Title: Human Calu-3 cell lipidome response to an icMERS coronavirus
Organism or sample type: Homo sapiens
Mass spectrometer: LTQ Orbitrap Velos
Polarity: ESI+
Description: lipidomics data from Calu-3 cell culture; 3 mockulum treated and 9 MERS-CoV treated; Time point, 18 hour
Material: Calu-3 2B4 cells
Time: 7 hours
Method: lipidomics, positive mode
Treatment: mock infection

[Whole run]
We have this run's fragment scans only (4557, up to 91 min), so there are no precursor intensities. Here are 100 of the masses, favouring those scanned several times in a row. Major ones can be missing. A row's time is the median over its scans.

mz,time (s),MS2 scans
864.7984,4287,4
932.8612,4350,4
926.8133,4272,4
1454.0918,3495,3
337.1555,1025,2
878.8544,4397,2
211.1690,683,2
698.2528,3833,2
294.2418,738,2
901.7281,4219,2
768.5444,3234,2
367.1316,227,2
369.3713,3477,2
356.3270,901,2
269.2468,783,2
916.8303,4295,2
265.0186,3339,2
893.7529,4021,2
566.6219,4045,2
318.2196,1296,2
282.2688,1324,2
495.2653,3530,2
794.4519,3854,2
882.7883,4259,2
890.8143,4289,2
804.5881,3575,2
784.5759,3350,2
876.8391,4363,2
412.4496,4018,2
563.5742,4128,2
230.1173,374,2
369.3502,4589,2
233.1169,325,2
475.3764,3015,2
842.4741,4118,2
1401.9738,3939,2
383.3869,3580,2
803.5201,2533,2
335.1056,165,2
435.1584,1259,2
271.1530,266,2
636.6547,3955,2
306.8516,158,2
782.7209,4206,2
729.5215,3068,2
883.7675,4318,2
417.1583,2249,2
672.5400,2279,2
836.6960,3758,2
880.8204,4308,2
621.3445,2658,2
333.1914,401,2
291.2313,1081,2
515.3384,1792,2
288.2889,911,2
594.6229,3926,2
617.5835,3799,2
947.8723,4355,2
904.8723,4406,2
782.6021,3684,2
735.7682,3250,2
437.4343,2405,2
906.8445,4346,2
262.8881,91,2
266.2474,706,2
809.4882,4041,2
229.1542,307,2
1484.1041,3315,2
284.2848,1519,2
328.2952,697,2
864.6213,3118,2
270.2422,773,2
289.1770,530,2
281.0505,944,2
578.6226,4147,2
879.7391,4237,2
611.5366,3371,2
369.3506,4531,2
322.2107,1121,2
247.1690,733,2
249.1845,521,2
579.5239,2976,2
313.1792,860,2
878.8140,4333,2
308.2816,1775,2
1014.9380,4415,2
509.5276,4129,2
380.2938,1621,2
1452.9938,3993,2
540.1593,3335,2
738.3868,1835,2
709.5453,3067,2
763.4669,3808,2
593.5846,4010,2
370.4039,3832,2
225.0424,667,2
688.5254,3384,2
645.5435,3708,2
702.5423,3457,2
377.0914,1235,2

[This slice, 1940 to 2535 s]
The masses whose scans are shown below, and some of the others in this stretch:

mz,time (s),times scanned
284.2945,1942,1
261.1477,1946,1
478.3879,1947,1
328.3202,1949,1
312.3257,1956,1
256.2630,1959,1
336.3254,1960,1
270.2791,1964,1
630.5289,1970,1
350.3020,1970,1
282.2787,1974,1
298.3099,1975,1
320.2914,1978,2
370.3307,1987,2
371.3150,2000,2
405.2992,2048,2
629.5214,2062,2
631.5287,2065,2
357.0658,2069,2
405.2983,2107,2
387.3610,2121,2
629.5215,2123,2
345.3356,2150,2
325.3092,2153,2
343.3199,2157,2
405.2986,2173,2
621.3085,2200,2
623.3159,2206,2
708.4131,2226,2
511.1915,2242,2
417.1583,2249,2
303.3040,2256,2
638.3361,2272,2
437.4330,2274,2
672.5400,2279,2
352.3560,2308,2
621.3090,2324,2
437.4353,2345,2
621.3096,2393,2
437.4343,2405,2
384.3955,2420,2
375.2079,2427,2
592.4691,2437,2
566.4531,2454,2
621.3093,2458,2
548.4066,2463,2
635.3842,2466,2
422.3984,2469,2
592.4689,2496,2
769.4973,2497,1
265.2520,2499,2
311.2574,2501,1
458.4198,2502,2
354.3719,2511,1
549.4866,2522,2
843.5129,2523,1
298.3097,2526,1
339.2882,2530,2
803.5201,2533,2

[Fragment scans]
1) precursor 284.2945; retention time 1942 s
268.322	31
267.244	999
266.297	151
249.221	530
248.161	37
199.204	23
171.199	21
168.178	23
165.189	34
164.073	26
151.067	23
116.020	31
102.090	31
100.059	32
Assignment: Ion formula probably C18H38NO+. Much of the strong signal is not assigned to this ion.

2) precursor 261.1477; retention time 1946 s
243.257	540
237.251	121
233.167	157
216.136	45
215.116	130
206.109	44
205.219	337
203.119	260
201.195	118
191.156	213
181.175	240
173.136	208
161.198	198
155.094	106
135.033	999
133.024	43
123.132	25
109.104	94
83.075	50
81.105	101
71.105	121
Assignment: Ion formula probably C16H21O3+. A better scan would help confirm this. Much of the strong signal is not assigned to this ion.

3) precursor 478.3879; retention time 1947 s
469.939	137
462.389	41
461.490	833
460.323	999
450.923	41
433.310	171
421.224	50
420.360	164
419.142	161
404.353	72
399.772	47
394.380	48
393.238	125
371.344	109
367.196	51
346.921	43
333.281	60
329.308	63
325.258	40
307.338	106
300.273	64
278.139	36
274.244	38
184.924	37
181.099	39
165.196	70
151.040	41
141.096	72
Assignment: Ion formula probably C29H52NO4+. A better scan would help confirm this. Much of the strong signal is not assigned to this ion.

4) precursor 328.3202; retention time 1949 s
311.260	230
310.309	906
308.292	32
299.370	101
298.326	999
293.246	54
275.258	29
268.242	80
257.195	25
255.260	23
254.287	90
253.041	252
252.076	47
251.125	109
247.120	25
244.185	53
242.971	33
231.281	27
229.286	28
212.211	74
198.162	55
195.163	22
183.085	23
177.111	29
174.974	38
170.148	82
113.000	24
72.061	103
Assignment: Ion formula probably C20H42NO2+. Much of the strong signal is not assigned to this ion.

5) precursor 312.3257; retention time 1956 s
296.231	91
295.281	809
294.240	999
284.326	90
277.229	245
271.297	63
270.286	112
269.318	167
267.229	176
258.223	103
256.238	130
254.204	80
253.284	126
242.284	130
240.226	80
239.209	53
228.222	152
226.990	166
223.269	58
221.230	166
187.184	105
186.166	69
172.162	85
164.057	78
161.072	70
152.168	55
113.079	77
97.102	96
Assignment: Ion formula probably C20H42NO+. A better scan would help confirm this.

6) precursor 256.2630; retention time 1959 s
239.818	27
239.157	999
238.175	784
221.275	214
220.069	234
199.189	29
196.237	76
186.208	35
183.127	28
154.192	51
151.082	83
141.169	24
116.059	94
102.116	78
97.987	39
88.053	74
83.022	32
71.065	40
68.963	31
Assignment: Ion formula probably C16H34NO+. Much of the strong signal is not assigned to this ion.

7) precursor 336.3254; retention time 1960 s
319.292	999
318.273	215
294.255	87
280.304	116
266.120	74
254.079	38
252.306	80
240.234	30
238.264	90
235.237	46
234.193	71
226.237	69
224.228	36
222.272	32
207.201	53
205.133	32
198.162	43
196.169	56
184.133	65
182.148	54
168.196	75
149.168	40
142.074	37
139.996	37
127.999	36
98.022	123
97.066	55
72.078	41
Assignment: Ion formula probably C22H42NO+. A better scan would help confirm this.

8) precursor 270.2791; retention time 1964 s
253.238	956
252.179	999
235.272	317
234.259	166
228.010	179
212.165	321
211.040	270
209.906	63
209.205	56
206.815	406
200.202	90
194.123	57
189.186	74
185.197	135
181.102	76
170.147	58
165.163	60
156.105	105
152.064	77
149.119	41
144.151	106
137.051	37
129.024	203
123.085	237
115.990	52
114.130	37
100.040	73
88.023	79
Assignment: Ion formula probably C17H36NO+. A better scan would help confirm this. Much of the strong signal is not assigned to this ion.

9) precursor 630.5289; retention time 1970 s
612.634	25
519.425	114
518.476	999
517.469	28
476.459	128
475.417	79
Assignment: Reads as inorganic or metal-containing ion. A better scan would help confirm this. Confidence 0.78.

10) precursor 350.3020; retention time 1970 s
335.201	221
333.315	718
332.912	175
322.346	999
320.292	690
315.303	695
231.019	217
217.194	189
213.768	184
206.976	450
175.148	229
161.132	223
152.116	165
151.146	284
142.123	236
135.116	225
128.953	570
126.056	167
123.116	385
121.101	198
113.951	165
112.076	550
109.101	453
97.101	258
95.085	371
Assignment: Ion formula probably C20H41NNaO2+. Another ion of the same compound would help confirm this.

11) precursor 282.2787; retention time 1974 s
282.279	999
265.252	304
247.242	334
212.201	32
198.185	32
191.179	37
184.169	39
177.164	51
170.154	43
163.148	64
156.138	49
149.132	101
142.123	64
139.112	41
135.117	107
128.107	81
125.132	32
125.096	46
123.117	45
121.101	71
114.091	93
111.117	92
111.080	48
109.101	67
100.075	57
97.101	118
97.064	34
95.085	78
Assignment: Tentatively the lipid FA 18:1 amide (C18H35NO, [M+H]+). Confidence 0.61.
Assigned peaks: 95.085 C7H11+ loss of C11H25NO; 97.064 C6H9O+ loss of C12H27N; 97.101 C7H13+ loss of C11H23NO; 100.075 C5H10NO+ loss of C13H26; 109.101 C8H13+ loss of C10H23NO; 111.080 C7H11O+ loss of C11H25N; 111.117 C8H15+ loss of C10H21NO; 114.091 C6H12NO+ loss of C12H24; 121.101 C9H13+; 123.117 C9H15+ loss of C9H21NO; 125.096 C8H13O+ loss of C10H23N; 125.132 C9H17+ loss of C9H19NO; 128.107 C7H14NO+ loss of C11H22; 135.117 C10H15+; 139.112 C9H15O+ loss of C9H21N; 142.123 C8H16NO+ loss of C10H20; 149.132 C11H17+; 156.138 C9H18NO+ loss of C9H18; 170.154 C10H20NO+ loss of C8H16; 184.169 C11H22NO+ loss of C7H14; 198.185 C12H24NO+ loss of C6H12; 212.201 C13H26NO+ loss of C5H10; 247.242 C18H31+ loss of H2O + NH3; 265.252 C18H33O+ loss of NH3; 282.279 C18H36NO+ (precursor)

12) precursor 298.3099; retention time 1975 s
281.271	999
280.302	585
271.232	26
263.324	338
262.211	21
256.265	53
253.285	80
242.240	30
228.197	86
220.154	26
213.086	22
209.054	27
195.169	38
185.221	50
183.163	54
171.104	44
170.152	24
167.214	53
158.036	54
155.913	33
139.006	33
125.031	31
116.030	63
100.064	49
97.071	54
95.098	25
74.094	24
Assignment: Ion formula C19H40NO+; adduct and structure open.

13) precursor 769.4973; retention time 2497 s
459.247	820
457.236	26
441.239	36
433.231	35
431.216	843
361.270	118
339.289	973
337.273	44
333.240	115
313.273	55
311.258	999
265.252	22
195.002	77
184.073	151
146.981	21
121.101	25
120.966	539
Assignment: Ion formula probably C40H75NaO10P+. Confidence 0.69.
Assigned peaks: 195.002 C3H9NaO6P+; 311.258 C19H35O3+; 313.273 C19H37O3+; 333.240 C19H34NaO3+; 337.273 C21H37O3+; 339.289 C21H39O3+; 361.270 C21H38NaO3+; 431.216 C19H37NaO7P+; 459.247 C21H41NaO7P+

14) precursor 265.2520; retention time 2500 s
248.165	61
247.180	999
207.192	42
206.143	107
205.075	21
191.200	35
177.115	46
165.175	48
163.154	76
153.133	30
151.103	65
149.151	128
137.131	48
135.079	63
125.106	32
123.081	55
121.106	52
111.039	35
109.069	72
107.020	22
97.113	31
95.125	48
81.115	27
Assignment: Ion formula C18H33O+; adduct and structure open. A better scan would help confirm this. Much of the strong signal is not assigned to this ion.

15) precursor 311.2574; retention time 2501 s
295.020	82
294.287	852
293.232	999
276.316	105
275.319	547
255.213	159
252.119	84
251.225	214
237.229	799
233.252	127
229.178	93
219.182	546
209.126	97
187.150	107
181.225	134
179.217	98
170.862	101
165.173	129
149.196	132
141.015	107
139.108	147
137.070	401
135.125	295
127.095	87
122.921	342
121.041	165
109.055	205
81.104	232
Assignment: Ion formula C19H35O3+; adduct and structure open. A better scan would help confirm this. Much of the strong signal is not assigned to this ion.

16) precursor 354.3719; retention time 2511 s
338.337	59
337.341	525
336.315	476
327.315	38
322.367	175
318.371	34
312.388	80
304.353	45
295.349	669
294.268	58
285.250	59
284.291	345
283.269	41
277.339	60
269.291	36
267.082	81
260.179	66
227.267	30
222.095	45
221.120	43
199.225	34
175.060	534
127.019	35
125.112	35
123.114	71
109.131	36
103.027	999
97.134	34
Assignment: Ion formula probably C23H48NO+. A better scan would help confirm this. Much of the strong signal is not assigned to this ion.

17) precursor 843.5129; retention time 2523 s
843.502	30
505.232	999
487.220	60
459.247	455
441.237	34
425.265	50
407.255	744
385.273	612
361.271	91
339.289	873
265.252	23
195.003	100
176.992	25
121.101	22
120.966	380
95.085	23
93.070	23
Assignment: Ion formula probably C46H77NaO10P+.
Assigned peaks: 195.003 C3H9NaO6P+; 339.289 C21H39O3+; 361.271 C21H38NaO3+; 385.273 C25H37O3+; 459.247 C21H41NaO7P+; 487.220 C25H37NaO6P+; 505.232 C25H39NaO7P+

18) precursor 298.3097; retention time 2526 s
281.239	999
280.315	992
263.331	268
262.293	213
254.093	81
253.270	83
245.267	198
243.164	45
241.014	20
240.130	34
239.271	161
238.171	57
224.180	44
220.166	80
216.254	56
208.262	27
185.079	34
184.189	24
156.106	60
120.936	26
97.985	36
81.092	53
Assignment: Ion formula probably C19H40NO+. Much of the strong signal is not assigned to this ion.

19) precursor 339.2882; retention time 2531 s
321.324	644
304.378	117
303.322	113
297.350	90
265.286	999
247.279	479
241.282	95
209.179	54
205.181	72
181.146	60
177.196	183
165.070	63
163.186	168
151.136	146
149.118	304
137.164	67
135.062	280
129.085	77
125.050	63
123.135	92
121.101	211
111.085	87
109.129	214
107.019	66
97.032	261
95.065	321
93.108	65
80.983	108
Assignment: Ion formula C21H39O3+; adduct and structure open. A better scan would help confirm this. Much of the strong signal is not assigned to this ion.

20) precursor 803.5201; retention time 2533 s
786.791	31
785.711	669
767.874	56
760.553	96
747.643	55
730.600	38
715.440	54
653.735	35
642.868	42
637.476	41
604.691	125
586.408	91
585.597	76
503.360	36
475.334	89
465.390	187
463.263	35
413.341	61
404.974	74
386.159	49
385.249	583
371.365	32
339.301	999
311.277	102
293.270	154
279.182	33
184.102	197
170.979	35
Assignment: Ion formula probably C46H76O9P+. A better scan would help confirm this. Much of the strong signal is not assigned to this ion.

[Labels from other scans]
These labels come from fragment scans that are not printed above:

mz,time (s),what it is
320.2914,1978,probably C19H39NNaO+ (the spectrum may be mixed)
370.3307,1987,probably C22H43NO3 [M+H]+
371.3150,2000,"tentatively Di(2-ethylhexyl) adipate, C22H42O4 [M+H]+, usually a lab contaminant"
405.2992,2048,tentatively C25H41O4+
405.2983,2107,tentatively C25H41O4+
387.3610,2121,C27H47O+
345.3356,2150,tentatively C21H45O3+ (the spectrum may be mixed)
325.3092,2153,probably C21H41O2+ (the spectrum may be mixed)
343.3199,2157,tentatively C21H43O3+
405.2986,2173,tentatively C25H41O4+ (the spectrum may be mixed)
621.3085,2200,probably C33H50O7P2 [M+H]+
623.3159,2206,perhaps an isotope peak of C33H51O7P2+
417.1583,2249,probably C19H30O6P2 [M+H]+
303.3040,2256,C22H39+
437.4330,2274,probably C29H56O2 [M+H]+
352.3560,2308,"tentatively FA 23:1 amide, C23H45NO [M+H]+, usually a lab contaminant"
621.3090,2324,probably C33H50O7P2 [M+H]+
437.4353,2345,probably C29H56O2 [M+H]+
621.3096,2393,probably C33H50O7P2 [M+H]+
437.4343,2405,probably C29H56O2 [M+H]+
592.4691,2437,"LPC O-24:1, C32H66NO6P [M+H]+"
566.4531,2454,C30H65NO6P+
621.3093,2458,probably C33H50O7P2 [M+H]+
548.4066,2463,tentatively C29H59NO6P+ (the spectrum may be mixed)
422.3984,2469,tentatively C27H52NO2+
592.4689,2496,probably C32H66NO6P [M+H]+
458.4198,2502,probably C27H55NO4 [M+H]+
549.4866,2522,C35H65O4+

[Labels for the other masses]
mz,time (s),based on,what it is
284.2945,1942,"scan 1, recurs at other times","tentatively C18H38NO+ (the spectrum may be mixed) (perhaps background, or a peak's tail)"
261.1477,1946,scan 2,tentatively C16H21O3+ (the spectrum may be mixed)
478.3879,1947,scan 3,tentatively C29H52NO4+ (the spectrum may be mixed)
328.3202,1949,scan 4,tentatively C20H42NO2+ (the spectrum may be mixed)
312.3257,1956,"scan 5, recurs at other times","tentatively C20H42NO+ (perhaps background, or a peak's tail)"
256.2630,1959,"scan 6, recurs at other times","tentatively C16H34NO+ (the spectrum may be mixed) (perhaps background, or a peak's tail)"
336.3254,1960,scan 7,tentatively C22H42NO+
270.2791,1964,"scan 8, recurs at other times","tentatively C17H36NO+ (the spectrum may be mixed) (perhaps background, or a peak's tail)"
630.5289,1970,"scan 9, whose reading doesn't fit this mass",unassigned
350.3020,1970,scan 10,tentatively C20H41NNaO2+
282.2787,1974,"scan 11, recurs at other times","tentatively FA 18:1 amide, C18H35NO [M+H]+, usually a lab contaminant (perhaps background, or a peak's tail)"
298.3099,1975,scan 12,probably C19H40NO+
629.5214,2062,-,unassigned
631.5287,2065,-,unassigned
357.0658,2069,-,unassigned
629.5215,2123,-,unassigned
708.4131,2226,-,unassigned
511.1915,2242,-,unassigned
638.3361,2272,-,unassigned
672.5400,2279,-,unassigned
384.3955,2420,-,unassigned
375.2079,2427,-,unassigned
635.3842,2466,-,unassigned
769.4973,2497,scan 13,tentatively C40H75NaO10P+
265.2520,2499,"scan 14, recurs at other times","probably C18H33O+ (the spectrum may be mixed) (perhaps background, or a peak's tail)"
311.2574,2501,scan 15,probably C19H35O3+ (the spectrum may be mixed)
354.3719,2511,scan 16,tentatively C23H48NO+ (the spectrum may be mixed)
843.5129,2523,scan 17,tentatively C46H77NaO10P+
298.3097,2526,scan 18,tentatively C19H40NO+ (the spectrum may be mixed)
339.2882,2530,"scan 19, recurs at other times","probably C21H39O3+ (the spectrum may be mixed) (perhaps background, or a peak's tail)"
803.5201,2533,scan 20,tentatively C46H76O9P+ (the spectrum may be mixed)